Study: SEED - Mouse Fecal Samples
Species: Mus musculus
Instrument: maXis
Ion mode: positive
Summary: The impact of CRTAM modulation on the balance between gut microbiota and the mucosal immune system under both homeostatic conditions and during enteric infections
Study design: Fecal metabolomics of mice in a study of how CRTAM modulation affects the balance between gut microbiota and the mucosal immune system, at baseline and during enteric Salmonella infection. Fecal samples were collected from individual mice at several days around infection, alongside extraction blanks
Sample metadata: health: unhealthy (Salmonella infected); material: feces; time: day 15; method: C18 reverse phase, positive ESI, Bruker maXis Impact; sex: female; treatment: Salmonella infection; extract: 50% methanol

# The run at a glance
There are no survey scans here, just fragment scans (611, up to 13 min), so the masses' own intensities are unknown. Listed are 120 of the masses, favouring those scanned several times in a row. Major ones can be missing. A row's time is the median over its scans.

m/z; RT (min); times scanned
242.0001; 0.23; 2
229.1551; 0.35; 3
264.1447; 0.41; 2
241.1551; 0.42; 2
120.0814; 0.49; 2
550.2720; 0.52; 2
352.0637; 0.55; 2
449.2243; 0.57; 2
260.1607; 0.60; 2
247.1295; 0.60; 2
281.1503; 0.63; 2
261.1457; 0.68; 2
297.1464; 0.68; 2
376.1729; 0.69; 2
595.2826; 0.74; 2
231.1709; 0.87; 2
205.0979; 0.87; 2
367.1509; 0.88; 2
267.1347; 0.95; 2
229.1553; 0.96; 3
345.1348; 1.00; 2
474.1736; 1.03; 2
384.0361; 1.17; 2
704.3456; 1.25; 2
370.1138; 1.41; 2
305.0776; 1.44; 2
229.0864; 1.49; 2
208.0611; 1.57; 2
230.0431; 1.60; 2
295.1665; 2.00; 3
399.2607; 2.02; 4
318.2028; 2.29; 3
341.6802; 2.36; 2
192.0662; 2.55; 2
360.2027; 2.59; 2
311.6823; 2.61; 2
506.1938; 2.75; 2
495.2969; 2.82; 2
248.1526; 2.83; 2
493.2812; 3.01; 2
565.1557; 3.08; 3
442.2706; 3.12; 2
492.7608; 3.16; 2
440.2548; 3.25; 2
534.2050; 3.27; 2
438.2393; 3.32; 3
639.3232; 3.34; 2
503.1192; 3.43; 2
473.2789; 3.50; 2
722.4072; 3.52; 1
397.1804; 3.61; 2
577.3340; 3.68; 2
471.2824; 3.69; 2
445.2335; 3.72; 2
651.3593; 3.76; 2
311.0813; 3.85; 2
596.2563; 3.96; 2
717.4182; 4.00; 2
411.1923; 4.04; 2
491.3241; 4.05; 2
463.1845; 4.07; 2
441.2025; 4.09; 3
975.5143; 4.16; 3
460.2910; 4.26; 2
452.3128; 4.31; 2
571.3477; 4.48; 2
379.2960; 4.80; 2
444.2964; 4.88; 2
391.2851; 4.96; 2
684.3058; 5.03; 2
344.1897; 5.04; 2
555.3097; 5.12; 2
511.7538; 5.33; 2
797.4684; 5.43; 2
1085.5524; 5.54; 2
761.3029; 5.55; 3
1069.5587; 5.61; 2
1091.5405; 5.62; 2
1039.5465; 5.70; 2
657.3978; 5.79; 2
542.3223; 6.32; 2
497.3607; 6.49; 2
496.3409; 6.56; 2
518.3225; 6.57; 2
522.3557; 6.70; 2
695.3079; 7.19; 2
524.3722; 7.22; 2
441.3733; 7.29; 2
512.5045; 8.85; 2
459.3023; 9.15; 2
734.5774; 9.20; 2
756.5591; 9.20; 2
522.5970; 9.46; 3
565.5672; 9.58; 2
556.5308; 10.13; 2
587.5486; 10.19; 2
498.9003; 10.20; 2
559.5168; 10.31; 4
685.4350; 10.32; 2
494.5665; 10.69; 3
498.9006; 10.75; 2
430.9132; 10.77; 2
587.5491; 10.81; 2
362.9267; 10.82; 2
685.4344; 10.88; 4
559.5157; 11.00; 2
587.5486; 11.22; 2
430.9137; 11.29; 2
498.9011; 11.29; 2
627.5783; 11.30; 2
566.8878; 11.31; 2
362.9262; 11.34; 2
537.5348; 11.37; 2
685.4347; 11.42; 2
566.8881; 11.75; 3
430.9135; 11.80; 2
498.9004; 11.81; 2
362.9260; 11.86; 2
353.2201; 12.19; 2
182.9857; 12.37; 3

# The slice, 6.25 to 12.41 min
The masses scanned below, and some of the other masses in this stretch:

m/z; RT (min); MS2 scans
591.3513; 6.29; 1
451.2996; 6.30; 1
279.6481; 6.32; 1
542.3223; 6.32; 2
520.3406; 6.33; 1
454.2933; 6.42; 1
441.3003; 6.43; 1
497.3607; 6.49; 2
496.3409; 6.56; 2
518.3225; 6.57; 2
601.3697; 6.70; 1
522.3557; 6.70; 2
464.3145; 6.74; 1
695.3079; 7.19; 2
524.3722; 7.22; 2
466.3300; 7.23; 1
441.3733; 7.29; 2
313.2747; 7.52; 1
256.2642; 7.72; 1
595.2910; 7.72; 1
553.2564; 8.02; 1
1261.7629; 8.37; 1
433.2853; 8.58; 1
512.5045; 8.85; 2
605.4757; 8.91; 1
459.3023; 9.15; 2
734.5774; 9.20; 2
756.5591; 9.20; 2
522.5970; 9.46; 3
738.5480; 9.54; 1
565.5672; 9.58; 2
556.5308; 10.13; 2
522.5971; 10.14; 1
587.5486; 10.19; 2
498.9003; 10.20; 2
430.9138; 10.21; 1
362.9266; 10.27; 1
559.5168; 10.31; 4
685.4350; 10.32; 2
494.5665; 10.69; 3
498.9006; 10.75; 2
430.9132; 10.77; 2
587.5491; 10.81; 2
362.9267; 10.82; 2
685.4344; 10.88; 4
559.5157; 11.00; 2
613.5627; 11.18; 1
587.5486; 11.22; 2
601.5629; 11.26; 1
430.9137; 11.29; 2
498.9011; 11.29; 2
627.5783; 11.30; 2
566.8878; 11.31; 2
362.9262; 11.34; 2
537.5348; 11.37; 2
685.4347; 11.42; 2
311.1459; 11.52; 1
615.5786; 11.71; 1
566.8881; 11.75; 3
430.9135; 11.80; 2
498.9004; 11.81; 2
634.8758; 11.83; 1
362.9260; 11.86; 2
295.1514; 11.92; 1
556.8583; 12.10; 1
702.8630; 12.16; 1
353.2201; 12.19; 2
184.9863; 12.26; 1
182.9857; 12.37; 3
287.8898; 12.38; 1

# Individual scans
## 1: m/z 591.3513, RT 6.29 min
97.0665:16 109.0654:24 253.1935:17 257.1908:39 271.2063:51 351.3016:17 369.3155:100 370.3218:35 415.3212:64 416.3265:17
Precursor loses C6H8O6 to 415.3212. Low-mass fragments fit 109.0654 C7H9O+.

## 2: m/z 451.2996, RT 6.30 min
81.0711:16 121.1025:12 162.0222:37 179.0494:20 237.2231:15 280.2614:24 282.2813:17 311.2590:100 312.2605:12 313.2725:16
Low-mass fragments fit 121.1025 C9H13+.

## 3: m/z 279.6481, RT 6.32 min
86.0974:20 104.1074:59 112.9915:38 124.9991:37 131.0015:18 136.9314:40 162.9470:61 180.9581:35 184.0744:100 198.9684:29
No annotation.

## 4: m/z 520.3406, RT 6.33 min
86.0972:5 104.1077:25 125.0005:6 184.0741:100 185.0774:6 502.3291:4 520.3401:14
Fragments are those of a lysophosphatidylcholine. Mass fits LPC 18:2, C26H50NO7P, as [M+H]+.
Assigned peaks: 86.0972 C5H12N+; 104.1077 C5H14NO+; 125.0005 C2H6O4P+; 184.0741 C5H15NO4P+; 520.3401 precursor

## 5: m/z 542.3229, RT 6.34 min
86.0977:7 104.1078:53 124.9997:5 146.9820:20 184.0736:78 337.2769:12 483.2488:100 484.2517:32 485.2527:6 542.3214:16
Comes out with scan 4, and together they fit one molecule, C26H50NO7P, as [M+H]+ there and [M+Na]+ here. Probably LPC 18:2, C26H50NO7P, as [M+Na]+. (p = 0.81).
Assigned peaks: 86.0977 C5H12N+; 104.1078 C5H14NO+; 146.9820 C2H5NaO4P+; 483.2488 C23H41NaO7P+ loss of C3H9N; 542.3214 precursor

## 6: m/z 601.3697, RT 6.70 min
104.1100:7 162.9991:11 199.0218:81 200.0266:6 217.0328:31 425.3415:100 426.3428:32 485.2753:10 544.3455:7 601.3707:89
Best ion formula, uncertain: C33H54NaO8+. This ion alone may not settle the call. (p = 0.62).
Assigned peaks: 199.0218 C6H8NaO6+; 217.0328 C6H10NaO7+; 425.3415 C27H46NaO2+; 601.3707 precursor

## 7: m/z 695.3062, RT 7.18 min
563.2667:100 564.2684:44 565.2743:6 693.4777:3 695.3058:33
[M+H]+ of C39H42N4O8; a weak lead is C=Cc1c(C)c2cc3[nH]c(cc4nc(cc5nc(cc1[nH]2)C(C)=C5CCC(=O)OC1OC(CO)C(O)C1O)C(CCC(=O)O)=C4C)c(C)c3C=C or something close to it. (p = 0.51).
Structure candidates for C39H42N4O8 [M+H]+, most likely first: C=Cc1c(C)c2cc3[nH]c(cc4nc(cc5nc(cc1[nH]2)C(C)=C5CCC(=O)OC1OC(CO)C(O)C1O)C(CCC(=O)O)=C4C)c(C)c3C=C: 0.41; C=CC1=C(C)C2=CC3=NC(=CC4=NC(=CC5=NC(=CC1=N2)C(C)=C5CC)C(C)=C4CCC(=O)O)C(CCC(=O)OC1OCC(O)C(O)C1O)=C3C (in silico): 0.03; not listed: 0.56

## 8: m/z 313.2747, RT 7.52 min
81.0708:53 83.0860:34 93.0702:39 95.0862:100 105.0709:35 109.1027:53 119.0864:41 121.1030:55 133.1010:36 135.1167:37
Likely formula C19H36O3 ([M+H]+, ion C19H37O3+). (p = 0.78).
Assigned peaks: 81.0708 C6H9+; 83.0860 C6H11+; 93.0702 C7H9+; 95.0862 C7H11+; 105.0709 C8H9+; 119.0864 C9H11+; 133.1010 C10H13+; 135.1167 C10H15+

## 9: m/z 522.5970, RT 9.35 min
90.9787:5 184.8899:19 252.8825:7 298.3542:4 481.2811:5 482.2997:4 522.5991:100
Likely inorganic or metal-containing ion. (p = 0.80)

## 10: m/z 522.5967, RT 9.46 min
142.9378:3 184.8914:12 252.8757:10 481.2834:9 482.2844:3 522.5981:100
Likely inorganic or metal-containing ion. (p = 0.80)

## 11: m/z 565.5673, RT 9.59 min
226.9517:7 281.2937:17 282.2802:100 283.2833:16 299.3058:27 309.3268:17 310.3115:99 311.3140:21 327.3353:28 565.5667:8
Best ion formula, uncertain: C36H73N2O2+. The call may need more than this one scan. (p = 0.83).
Structure candidates for C36H72N2O2 [M+H]+, most likely first: N-[2-(hexadecanoylamino)ethyl]octadecanamide, CCCCCCCCCCCCCCCCCC(=O)NCCNC(=O)CCCCCCCCCCCCCCC: 0.11; CCCCCCCCCCCCCCCC(=O)NCCN(CC)C(=O)CCCCCCCCCCCCCCC (in silico): 0.05; not listed: 0.84
Assigned peaks: 282.2802 C18H36NO+; 299.3058 C18H39N2O+; 309.3268 C20H41N2+; 310.3115 C20H40NO+; 565.5667 precursor

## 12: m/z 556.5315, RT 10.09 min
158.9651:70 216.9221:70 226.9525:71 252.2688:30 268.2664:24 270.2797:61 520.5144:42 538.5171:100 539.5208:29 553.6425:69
Ion formula C34H70NO4+; adduct and structure open. Much of the strong signal is not assigned to this ion.

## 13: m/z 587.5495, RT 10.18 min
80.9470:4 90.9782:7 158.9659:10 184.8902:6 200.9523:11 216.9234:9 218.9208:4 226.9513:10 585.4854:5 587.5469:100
Likely inorganic or metal-containing ion. (p = 0.80)

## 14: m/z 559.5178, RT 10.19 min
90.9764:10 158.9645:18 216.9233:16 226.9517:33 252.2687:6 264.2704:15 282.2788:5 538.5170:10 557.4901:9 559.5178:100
Likely inorganic or metal-containing ion. (p = 0.80)

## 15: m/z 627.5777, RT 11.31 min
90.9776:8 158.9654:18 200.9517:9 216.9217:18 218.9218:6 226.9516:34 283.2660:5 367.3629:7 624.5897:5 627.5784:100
Likely inorganic or metal-containing ion. (p = 0.80)

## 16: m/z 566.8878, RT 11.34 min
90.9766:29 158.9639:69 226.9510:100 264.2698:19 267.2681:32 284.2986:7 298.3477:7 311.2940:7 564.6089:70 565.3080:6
Likely salt cluster ion. (p = 0.80)

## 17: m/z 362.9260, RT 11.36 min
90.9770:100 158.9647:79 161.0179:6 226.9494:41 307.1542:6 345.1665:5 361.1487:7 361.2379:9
Likely salt cluster ion. (p = 0.80)

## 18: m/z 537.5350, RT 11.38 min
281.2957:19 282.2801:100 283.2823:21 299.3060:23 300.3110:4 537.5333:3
[M+H]+ of C34H68N2O2; a weak lead is N-[2-(hexadecanoylamino)ethyl]hexadecanamide, CCCCCCCCCCCCCCCC(=O)NCCNC(=O)CCCCCCCCCCCCCCC or something close to it. (p = 0.68).
Assigned peaks: 281.2957 C18H37N2+; 282.2801 C18H36NO+; 299.3060 C18H39N2O+; 537.5333 precursor

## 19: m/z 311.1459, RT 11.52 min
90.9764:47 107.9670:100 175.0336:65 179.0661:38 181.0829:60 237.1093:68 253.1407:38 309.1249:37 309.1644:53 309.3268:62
Best ion formula, uncertain: C14H24NaO6+. A better scan would help confirm this. Much of the strong signal is not assigned to this ion.

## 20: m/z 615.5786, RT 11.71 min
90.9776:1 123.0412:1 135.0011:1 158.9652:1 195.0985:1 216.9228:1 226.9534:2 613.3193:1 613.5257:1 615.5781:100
Likely inorganic or metal-containing ion. (p = 0.80)

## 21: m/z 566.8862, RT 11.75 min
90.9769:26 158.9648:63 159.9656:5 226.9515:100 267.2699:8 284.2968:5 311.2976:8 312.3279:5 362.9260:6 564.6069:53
Likely salt cluster ion. (p = 0.80)

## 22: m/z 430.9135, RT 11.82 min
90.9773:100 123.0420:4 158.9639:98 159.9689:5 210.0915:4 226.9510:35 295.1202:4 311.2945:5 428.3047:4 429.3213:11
Likely salt cluster ion. (p = 0.80)

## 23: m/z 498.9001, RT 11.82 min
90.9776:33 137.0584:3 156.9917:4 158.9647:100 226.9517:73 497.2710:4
Likely salt cluster ion. (p = 0.80)

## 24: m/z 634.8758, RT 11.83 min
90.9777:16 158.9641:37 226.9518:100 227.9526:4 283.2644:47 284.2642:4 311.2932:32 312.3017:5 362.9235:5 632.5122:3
Likely salt cluster ion. (p = 0.80)

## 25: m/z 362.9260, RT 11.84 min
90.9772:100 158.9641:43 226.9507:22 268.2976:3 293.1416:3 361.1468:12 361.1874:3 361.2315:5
Likely salt cluster ion. (p = 0.80)

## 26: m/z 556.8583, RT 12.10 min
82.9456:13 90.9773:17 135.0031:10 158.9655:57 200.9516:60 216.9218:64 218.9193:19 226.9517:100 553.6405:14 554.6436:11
Likely inorganic or metal-containing ion. (p = 0.80)

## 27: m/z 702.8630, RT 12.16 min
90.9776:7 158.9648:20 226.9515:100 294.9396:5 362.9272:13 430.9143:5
Likely salt cluster ion. A better scan would help confirm this. (p = 0.79)

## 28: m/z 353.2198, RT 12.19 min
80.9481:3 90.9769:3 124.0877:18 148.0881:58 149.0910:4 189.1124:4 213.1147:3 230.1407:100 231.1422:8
Probably not a sample metabolite as such: magnesium adduct ion, MgC13H35N3O4S+. A better scan would help confirm this. (p = 0.63)

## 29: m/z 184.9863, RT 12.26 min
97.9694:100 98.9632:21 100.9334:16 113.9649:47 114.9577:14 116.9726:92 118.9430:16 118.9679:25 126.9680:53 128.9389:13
Likely inorganic or metal-containing ion. (p = 0.80)

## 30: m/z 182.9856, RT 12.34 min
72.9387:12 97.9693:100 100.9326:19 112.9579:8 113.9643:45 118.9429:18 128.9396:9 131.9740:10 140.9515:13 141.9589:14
Likely inorganic or metal-containing ion. (p = 0.80)

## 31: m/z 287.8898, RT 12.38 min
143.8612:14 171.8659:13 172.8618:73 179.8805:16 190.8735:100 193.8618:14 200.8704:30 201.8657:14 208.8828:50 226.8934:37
Likely inorganic or metal-containing ion. (p = 0.80)

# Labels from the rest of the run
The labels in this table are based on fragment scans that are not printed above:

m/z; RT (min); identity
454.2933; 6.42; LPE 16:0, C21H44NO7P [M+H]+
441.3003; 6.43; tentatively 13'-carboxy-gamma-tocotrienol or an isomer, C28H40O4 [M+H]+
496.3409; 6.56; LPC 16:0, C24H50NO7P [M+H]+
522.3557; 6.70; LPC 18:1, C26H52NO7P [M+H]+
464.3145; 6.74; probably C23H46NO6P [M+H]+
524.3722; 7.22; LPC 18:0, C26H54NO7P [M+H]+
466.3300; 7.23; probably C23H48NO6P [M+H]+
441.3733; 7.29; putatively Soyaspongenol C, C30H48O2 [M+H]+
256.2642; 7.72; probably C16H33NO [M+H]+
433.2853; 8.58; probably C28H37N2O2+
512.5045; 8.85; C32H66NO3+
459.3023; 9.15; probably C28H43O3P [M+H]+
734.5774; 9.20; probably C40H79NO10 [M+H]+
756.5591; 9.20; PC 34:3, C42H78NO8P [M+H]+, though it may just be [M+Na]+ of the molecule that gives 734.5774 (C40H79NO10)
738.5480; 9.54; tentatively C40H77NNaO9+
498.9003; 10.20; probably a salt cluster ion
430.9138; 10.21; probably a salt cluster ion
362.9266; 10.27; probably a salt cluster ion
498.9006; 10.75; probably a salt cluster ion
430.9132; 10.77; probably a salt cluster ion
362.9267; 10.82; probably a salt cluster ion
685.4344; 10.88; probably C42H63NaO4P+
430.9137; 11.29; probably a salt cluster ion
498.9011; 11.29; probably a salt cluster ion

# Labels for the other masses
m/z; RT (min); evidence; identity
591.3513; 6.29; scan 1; no label
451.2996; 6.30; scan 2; no label
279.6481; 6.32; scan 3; no label
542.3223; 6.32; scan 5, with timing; probably [M+Na]+ of the molecule that gives 520.3406 (LPC 18:2)
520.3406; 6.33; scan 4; LPC 18:2, C26H50NO7P [M+H]+
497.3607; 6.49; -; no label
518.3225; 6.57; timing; probably [M+Na]+ of the molecule that gives 496.3409 (LPC 16:0)
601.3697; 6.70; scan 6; tentatively C33H54NaO8+
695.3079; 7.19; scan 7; tentatively C=Cc1c(C)c2cc3[nH]c(cc4nc(cc5nc(cc1[nH]2)C(C)=C5CCC(=O)OC1OC(CO)C(O)C1O)C(CCC(=O)O)=C4C)c(C)c3C=C or an isomer, C39H42N4O8 [M+H]+
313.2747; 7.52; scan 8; probably C19H36O3 [M+H]+
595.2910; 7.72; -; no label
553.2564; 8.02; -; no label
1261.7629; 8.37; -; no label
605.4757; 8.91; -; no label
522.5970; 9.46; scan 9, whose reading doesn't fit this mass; no label
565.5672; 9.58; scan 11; tentatively C36H73N2O2+
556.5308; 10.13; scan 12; probably C34H70NO4+ (the spectrum may be mixed)
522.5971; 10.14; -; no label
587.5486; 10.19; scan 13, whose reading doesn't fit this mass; no label
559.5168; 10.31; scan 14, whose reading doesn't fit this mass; no label
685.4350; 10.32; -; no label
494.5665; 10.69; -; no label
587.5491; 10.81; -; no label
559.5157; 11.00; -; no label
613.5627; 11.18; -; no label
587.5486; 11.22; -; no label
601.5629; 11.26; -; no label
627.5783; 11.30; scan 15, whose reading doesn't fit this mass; no label
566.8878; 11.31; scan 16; probably a salt cluster ion
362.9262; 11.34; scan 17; probably a salt cluster ion
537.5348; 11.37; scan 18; tentatively N-[2-(hexadecanoylamino)ethyl]hexadecanamide or an isomer, C34H68N2O2 [M+H]+, usually a lab contaminant
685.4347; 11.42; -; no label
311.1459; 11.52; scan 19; tentatively C14H24NaO6+ (the spectrum may be mixed)
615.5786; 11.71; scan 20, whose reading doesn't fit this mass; no label
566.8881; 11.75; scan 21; probably a salt cluster ion
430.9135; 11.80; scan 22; probably a salt cluster ion
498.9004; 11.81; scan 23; probably a salt cluster ion
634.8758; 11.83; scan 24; probably a salt cluster ion
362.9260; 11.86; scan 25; probably a salt cluster ion
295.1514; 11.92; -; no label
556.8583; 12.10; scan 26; probably an inorganic or metal-containing ion
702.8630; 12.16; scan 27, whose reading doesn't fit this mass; no label
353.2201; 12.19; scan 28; probably a magnesium adduct ion
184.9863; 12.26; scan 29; probably an inorganic or metal-containing ion
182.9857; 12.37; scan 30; probably an inorganic or metal-containing ion
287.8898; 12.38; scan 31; probably an inorganic or metal-containing ion

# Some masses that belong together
- At 6.33 min, 2 masses probably come from one molecule, LPC 18:2 (C26H50NO7P): 520.3406 [M+H]+ and 542.3223 [M+Na]+.
- At 6.56 min, 2 masses probably come from one molecule, LPC 16:0 (C24H50NO7P): 496.3409 [M+H]+ and 518.3225 [M+Na]+.